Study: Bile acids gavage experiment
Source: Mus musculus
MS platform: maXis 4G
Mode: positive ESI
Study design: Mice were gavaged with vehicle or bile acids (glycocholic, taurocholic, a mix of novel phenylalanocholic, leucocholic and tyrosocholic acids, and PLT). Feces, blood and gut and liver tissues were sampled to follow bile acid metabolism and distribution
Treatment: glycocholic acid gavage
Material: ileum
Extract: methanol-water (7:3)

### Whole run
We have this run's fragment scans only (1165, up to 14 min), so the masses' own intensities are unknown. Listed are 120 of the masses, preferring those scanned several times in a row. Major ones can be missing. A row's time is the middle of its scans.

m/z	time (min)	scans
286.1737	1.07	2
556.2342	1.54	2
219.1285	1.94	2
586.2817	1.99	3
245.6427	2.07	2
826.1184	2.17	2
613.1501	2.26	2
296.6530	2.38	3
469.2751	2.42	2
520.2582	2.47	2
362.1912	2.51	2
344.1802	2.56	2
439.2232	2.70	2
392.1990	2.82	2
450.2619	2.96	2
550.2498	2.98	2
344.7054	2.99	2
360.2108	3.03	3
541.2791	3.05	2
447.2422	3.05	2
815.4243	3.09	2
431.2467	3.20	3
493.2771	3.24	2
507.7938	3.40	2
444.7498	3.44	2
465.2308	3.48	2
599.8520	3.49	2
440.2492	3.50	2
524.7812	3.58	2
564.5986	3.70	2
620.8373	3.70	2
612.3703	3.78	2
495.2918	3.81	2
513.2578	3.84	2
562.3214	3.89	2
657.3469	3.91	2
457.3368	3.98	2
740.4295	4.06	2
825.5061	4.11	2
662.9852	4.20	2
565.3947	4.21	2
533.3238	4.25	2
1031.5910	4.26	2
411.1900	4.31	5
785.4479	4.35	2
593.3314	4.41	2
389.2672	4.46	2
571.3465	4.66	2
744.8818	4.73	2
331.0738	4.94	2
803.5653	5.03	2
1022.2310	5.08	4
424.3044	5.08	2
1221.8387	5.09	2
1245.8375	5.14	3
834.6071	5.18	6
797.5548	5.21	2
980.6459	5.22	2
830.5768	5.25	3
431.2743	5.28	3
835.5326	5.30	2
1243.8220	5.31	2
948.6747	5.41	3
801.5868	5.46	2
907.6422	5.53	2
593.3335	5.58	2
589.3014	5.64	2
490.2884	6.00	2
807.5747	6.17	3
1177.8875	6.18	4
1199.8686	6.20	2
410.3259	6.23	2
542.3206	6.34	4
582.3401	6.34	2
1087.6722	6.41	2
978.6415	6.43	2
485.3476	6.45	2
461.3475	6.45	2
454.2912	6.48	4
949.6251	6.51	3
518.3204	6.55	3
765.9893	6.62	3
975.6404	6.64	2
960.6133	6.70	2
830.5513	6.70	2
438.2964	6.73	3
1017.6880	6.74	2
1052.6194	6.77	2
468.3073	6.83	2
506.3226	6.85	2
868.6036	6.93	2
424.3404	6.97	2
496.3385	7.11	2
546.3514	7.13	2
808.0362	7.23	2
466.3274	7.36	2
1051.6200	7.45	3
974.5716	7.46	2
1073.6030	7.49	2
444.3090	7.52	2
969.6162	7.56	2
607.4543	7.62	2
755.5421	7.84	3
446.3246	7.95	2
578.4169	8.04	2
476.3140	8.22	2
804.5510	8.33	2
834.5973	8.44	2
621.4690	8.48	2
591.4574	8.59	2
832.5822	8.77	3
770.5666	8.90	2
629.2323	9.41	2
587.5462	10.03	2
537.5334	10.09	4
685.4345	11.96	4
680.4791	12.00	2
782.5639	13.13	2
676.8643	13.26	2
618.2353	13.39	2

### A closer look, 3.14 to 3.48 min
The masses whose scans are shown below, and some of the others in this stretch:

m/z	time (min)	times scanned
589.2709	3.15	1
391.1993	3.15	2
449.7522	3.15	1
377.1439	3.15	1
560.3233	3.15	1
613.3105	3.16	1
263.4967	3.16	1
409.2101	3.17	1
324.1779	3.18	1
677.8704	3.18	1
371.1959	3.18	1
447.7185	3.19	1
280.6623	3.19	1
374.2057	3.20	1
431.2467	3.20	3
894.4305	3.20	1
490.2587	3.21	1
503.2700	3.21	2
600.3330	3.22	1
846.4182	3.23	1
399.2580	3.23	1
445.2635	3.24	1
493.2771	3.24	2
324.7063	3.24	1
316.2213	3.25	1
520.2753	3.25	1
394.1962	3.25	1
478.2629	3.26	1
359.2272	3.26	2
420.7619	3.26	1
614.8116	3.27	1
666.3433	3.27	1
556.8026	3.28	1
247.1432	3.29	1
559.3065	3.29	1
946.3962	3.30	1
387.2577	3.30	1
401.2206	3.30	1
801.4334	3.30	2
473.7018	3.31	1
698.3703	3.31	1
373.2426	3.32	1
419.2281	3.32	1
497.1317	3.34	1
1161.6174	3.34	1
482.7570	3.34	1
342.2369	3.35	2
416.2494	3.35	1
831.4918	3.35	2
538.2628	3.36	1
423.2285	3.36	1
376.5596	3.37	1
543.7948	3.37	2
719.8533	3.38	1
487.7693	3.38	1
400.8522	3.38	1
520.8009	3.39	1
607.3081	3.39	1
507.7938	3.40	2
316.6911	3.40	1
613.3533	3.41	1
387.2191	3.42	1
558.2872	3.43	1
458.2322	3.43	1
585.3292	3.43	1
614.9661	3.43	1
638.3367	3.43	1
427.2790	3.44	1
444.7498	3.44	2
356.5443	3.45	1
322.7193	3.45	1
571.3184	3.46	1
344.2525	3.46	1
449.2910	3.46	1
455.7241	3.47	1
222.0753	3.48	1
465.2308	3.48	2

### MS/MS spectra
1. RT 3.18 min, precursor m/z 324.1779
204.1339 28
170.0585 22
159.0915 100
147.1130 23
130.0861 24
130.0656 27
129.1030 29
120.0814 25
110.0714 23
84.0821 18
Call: Fragments with one fitting formula: 159.0915 C10H11N2+, 130.0656 C9H8N+, 129.1030 C6H13N2O+, 120.0814 C8H10N+. Formula: undetermined. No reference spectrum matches.

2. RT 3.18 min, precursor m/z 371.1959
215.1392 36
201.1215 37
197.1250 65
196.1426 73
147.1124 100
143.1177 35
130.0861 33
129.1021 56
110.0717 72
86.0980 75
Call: Fragments with one fitting formula: 147.1124 C6H15N2O2+. Formula: undetermined. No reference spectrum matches.

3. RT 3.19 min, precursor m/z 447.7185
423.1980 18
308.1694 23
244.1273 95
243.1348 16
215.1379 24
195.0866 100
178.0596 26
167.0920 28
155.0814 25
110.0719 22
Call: Formula: undetermined. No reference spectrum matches.

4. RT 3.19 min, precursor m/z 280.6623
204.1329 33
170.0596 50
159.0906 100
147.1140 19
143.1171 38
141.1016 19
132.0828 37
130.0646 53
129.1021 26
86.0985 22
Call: Formula: undetermined. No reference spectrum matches.

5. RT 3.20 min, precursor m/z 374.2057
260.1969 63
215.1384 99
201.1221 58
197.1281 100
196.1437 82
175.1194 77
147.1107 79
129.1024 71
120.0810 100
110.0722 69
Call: Fragments with one fitting formula: 120.0810 C8H10N+. Formula: undetermined. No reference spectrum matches.

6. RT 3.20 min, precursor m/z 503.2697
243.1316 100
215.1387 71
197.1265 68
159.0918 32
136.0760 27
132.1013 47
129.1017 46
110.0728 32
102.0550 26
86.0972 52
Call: Ion formula C22H39N4O9+; adduct and structure open.
Peaks: 215.1387 C10H19N2O3+ | 159.0918 C10H11N2+ | 136.0760 C8H10NO+ | 132.1013 C6H14NO2+ | 129.1017 C6H13N2O+ | 102.0550 C4H8NO2+ | 86.0972 C5H12N+

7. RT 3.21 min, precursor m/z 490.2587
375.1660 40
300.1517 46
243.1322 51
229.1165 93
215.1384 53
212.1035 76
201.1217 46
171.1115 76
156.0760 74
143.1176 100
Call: Fragments with one fitting formula: 156.0760 C6H10N3O2+. Formula: undetermined. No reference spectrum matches.

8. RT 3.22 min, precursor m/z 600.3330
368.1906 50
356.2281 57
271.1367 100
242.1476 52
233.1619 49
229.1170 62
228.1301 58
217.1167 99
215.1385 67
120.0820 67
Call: Formula: undetermined. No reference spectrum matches.

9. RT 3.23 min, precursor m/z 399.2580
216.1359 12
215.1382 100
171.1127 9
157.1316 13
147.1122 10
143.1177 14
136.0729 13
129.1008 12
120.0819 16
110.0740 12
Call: Ion C19H35N4O5+, likely [M+H]+ of C19H34N4O5; structure open. This scan alone may not settle the call.
Peaks: 215.1382 C10H19N2O3+ | 171.1127 C8H15N2O2+ | 147.1122 C6H15N2O2+ | 143.1177 C7H15N2O+

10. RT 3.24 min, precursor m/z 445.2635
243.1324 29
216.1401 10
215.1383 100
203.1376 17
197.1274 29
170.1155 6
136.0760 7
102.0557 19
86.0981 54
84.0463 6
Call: Ion C20H37N4O7+, likely [M+H]+ of C20H36N4O7; structure open.
Peaks: 243.1324 C11H19N2O4+ | 215.1383 C10H19N2O3+ | 197.1274 C10H17N2O2+ | 136.0760 C8H10NO+ | 102.0557 C4H8NO2+

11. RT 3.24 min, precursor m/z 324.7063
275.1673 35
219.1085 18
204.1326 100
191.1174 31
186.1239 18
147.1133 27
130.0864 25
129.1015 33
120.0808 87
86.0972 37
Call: Fragments with one fitting formula: 120.0808 C8H10N+, 86.0972 C5H12N+. Formula: undetermined. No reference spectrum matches.

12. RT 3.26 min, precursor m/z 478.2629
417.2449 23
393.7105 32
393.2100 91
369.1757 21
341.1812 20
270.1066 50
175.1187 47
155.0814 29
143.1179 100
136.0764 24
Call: Fragments with one fitting formula: 136.0764 C8H10NO+. Formula: undetermined. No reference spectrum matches.

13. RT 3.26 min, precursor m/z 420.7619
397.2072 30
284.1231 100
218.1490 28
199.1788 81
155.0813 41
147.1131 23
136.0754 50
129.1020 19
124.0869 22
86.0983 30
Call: Formula: undetermined. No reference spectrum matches.

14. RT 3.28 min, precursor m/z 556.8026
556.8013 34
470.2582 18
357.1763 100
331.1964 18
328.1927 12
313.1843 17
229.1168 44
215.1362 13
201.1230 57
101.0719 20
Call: Fragments with one fitting formula: 101.0719 C4H9N2O+. Formula: undetermined. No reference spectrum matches.

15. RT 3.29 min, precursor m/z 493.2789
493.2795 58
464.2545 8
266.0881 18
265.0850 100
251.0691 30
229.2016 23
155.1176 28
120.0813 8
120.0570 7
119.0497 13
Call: Tentatively O=C1C2c3cc(ccc3OC2c2ccc(O)cc2)C2CC(O)=NCCCN1CCCCNCCCN2 or a related isomer (C28H36N4O4, [M+H]+).
Possible structures for C28H36N4O4 [M+H]+ (probability): O=C1C2c3cc(ccc3OC2c2ccc(O)cc2)C2CC(O)=NCCCN1CCCCNCCCN2 (35%) | O=C1CC2NCCCNCCCCN(CCCN1)C(=O)C=Cc1ccc(O)c(c1)Oc1ccc2cc1 (12%) | O=C1CC2NCCCNCCCCN(CCCN1)C(=O)C1c3c(cccc32)OC1c1ccc(O)cc1 (11%) | O=C1CC2NCCCCNCCCN(CCCN1)C(=O)C1c3cc2ccc3OC1c1ccc(O)cc1 (6%) | not listed (36%)
Peaks: 493.2795 C28H37N4O4+ precursor | 464.2545 C27H34N3O4+ | 265.0850 C17H13O3+ | 229.2016 C11H25N4O+ | 155.1176 C8H15N2O+ | 120.0813 C8H10N+ | 119.0497 C8H7O+

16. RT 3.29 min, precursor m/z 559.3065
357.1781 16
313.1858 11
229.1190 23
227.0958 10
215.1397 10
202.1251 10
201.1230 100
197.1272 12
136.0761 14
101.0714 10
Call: Tentative composition C24H43N6O9+.
Peaks: 215.1397 C10H19N2O3+ | 201.1230 C9H17N2O3+ | 136.0761 C8H10NO+ | 101.0714 C4H9N2O+

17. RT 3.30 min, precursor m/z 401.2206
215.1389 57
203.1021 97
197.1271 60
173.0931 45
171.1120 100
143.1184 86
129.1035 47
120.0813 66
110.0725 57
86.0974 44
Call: Fragments with one fitting formula: 143.1184 C7H15N2O+, 120.0813 C8H10N+, 86.0974 C5H12N+. Formula: undetermined. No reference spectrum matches.

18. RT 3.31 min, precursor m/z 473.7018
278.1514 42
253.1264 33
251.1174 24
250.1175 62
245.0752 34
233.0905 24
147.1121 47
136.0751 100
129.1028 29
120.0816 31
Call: Fragments with one fitting formula: 147.1121 C6H15N2O2+, 129.1028 C6H13N2O+, 120.0816 C8H10N+. Formula: undetermined. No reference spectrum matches.

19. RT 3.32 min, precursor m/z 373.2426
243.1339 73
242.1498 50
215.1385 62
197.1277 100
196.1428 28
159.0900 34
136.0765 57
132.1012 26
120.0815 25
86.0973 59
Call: Ion C17H33N4O5+, likely [M+H]+ of C17H32N4O5; structure open.
Peaks: 243.1339 C11H19N2O4+ | 242.1498 C11H20N3O3+ | 215.1385 C10H19N2O3+ | 197.1277 C10H17N2O2+ | 136.0765 C8H10NO+ | 132.1012 C6H14NO2+ | 120.0815 C8H10N+ | 86.0973 C5H12N+

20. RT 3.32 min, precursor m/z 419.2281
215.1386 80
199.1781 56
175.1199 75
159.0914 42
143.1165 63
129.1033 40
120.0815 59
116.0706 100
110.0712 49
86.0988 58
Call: Fragments with one fitting formula: 159.0914 C10H11N2+, 120.0815 C8H10N+, 116.0706 C5H10NO2+. Formula: undetermined. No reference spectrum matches.

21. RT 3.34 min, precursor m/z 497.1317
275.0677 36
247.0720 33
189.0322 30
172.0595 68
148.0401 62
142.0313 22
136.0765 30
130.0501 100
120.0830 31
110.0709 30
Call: Tentative composition C20H25N4O9S+.
Peaks: 189.0322 C6H9N2O3S+ | 172.0595 C7H10NO4+ | 148.0401 C8H6NO2+ | 142.0313 C6H8NOS+ | 136.0765 C8H10NO+ | 130.0501 C5H8NO3+ | 110.0709 C5H8N3+

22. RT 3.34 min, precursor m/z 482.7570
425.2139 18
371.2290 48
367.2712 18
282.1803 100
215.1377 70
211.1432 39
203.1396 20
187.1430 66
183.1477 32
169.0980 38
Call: Formula: undetermined. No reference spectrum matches.

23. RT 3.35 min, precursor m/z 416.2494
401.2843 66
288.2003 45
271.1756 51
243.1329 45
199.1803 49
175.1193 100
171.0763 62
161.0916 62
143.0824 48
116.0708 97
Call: Tentative composition C18H34N5O6+. The call may need more than this one scan.
Peaks: 271.1756 C12H23N4O3+ | 243.1329 C11H19N2O4+ | 199.1803 C11H23N2O+ | 175.1193 C6H15N4O2+ | 171.0763 C7H11N2O3+ | 161.0916 C6H13N2O3+ | 143.0824 C6H11N2O2+ | 116.0708 C5H10NO2+

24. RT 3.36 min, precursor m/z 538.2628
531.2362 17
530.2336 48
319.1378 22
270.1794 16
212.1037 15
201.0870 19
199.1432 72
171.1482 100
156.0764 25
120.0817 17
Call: Fragments with one fitting formula: 156.0764 C6H10N3O2+, 120.0817 C8H10N+. Formula: undetermined. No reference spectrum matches.

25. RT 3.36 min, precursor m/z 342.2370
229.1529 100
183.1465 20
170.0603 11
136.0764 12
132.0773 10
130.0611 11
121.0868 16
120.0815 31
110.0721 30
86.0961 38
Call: Ion C17H32N3O4+, likely [M+H]+ of C17H31N3O4; structure open.
Possible structures for C17H31N3O4 [M+H]+ (probability): diprotin A, CCC(C)C(N)C(=O)N1CCCC1C(=O)NC(C(=O)O)C(C)CC (10%) | Ile-Ile-Pro, CCC(C)C(N)C(=O)NC(C(=O)N1CCCC1C(=O)O)C(C)CC (6%) | Ile-Leu-Pro, CCC(C)C(N)C(=O)NC(CC(C)C)C(=O)N1CCCC1C(=O)O (4%) | CCC(C)C(N)C(=O)N1CCC(C(=O)NC(C(=O)O)C(C)C)CC1 (3%) | not listed (77%)
Peaks: 170.0603 C11H8NO+ | 136.0764 C8H10NO+ | 132.0773 C4H10N3O2+ | 130.0611 C4H8N3O2+ | 121.0868 C5H13O3+ | 120.0815 C8H10N+ | 110.0721 C5H8N3+ | 86.0961 C5H12N+

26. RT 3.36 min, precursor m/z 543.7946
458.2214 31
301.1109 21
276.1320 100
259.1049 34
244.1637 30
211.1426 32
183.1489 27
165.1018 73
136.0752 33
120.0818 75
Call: Fragments with one fitting formula: 120.0818 C8H10N+. Formula: undetermined. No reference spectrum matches.

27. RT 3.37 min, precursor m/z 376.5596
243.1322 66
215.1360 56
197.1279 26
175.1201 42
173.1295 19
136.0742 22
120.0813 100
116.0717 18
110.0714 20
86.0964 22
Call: Fragments with one fitting formula: 120.0813 C8H10N+, 86.0964 C5H12N+. Formula: undetermined. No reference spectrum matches.

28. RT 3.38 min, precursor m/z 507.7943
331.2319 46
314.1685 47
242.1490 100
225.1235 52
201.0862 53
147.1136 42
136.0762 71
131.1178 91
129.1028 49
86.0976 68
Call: Fragments with one fitting formula: 136.0762 C8H10NO+, 129.1028 C6H13N2O+. Formula: undetermined. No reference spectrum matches.

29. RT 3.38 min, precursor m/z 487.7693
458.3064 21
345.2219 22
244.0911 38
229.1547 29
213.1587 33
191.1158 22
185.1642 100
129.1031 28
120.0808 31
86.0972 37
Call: Fragments with one fitting formula: 129.1031 C6H13N2O+, 120.0808 C8H10N+, 86.0972 C5H12N+. Formula: undetermined. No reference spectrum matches.

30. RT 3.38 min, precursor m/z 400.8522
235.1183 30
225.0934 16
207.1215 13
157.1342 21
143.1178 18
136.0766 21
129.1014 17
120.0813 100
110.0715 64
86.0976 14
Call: Fragments with one fitting formula: 157.1342 C8H17N2O+, 136.0766 C8H10NO+, 120.0813 C8H10N+. Formula: undetermined. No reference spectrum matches.

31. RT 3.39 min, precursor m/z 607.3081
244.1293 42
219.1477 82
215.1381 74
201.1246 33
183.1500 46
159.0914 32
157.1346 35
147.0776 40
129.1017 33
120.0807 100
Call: Tentative composition C28H43N6O9+. The call may need more than this one scan.
Peaks: 244.1293 C10H18N3O4+ | 215.1381 C10H19N2O3+ | 201.1246 C9H17N2O3+ | 183.1500 C10H19N2O+ | 159.0914 C10H11N2+ | 129.1017 C6H13N2O+ | 120.0807 C8H10N+

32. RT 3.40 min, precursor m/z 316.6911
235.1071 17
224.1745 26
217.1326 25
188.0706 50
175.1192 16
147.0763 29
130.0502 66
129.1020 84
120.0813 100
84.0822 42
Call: Formula: undetermined. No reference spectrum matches.

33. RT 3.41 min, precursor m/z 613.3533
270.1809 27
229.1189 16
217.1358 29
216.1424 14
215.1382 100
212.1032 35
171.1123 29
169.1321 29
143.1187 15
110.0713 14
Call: Tentative composition C28H49N6O9+.
Peaks: 270.1809 C13H24N3O3+ | 215.1382 C10H19N2O3+ | 212.1032 C9H14N3O3+ | 171.1123 C8H15N2O2+ | 143.1187 C7H15N2O+ | 110.0713 C5H8N3+

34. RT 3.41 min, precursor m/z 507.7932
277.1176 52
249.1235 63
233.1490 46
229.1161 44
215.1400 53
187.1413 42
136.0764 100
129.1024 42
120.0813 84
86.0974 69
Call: Fragments with one fitting formula: 136.0764 C8H10NO+, 120.0813 C8H10N+, 86.0974 C5H12N+. Formula: undetermined. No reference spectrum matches.

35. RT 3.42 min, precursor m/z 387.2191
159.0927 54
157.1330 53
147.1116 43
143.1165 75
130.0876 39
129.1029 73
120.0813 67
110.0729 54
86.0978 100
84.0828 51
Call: Fragments with one fitting formula: 129.1029 C6H13N2O+, 120.0813 C8H10N+. Formula: undetermined. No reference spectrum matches.

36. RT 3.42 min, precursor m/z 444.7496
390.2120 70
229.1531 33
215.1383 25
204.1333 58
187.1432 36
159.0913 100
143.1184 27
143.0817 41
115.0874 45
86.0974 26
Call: Fragments with one fitting formula: 159.0913 C10H11N2+, 143.1184 C7H15N2O+, 115.0874 C5H11N2O+, 86.0974 C5H12N+. Formula: undetermined. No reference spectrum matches.

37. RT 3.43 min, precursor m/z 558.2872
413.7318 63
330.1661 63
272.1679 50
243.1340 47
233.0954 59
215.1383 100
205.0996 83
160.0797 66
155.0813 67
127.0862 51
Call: Tentative composition C26H41N5NaO7+. The call may need more than this one scan.
Peaks: 272.1679 C9H23N5NaO3+ | 233.0954 C17H13O+ | 215.1383 C10H19N2O3+ | 155.0813 C7H11N2O2+ | 127.0862 C6H11N2O+

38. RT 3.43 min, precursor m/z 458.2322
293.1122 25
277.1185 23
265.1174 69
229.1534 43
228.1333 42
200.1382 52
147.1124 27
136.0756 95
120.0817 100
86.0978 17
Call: Fragments with one fitting formula: 147.1124 C6H15N2O2+, 120.0817 C8H10N+. Formula: undetermined. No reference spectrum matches.

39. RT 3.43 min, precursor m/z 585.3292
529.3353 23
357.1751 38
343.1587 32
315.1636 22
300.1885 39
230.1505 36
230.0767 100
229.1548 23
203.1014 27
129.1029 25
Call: Fragments with one fitting formula: 129.1029 C6H13N2O+. Formula: undetermined. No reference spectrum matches.

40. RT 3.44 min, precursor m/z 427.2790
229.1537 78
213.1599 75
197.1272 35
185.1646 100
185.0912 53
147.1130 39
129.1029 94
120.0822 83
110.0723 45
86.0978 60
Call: Fragments with one fitting formula: 129.1029 C6H13N2O+. Formula: undetermined. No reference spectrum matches.

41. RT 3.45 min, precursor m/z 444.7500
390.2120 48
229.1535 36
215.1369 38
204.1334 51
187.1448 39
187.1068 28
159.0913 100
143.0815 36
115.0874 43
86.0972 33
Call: Fragments with one fitting formula: 159.0913 C10H11N2+, 115.0874 C5H11N2O+, 86.0972 C5H12N+. Formula: undetermined. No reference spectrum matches.

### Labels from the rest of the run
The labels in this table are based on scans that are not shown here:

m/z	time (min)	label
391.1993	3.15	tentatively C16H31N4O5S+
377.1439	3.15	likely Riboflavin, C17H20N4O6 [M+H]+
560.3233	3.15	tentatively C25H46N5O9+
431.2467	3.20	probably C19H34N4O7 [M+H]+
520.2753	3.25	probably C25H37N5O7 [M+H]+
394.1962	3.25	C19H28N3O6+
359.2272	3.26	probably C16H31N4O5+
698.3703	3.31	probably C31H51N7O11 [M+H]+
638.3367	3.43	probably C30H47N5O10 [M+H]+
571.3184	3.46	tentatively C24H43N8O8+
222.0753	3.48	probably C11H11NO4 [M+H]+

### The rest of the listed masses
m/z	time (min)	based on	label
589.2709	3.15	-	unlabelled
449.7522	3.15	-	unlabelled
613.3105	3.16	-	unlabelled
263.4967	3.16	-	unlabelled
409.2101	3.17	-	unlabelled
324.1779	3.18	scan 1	unlabelled
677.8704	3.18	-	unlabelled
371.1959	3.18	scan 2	unlabelled
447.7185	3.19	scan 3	unlabelled
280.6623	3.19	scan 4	unlabelled
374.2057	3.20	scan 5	unlabelled
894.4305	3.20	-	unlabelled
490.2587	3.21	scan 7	unlabelled
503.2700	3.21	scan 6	C22H39N4O9+
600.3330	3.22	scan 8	unlabelled
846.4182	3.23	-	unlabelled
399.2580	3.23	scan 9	probably C19H34N4O5 [M+H]+
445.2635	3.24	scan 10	probably C20H36N4O7 [M+H]+
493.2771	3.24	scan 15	tentatively O=C1C2c3cc(ccc3OC2c2ccc(O)cc2)C2CC(O)=NCCCN1CCCCNCCCN2 or an isomer, C28H36N4O4 [M+H]+
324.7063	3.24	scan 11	unlabelled
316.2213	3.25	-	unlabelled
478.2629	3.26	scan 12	unlabelled
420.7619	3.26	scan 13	unlabelled
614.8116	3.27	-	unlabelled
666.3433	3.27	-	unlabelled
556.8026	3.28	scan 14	unlabelled
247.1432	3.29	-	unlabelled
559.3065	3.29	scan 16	tentatively C24H43N6O9+
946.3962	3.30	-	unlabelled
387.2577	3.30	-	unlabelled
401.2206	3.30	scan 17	unlabelled
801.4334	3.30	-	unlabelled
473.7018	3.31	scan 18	unlabelled
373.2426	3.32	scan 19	probably C17H32N4O5 [M+H]+
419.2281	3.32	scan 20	unlabelled
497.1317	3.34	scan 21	tentatively C20H25N4O9S+
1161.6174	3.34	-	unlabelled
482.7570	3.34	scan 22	unlabelled
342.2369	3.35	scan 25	probably C17H31N3O4 [M+H]+
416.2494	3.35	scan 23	tentatively C18H34N5O6+
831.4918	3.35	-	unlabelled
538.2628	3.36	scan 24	unlabelled
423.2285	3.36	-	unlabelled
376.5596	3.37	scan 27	unlabelled
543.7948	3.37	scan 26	unlabelled
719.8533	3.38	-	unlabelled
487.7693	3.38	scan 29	unlabelled
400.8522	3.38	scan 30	unlabelled
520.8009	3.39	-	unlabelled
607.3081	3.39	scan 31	tentatively C28H43N6O9+
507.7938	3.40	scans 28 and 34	unlabelled
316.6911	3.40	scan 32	unlabelled
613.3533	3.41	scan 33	tentatively C28H49N6O9+
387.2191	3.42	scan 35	unlabelled
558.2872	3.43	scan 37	tentatively C26H41N5NaO7+
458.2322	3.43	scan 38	unlabelled
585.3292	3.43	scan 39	unlabelled
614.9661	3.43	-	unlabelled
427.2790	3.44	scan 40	unlabelled
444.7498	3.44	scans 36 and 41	unlabelled
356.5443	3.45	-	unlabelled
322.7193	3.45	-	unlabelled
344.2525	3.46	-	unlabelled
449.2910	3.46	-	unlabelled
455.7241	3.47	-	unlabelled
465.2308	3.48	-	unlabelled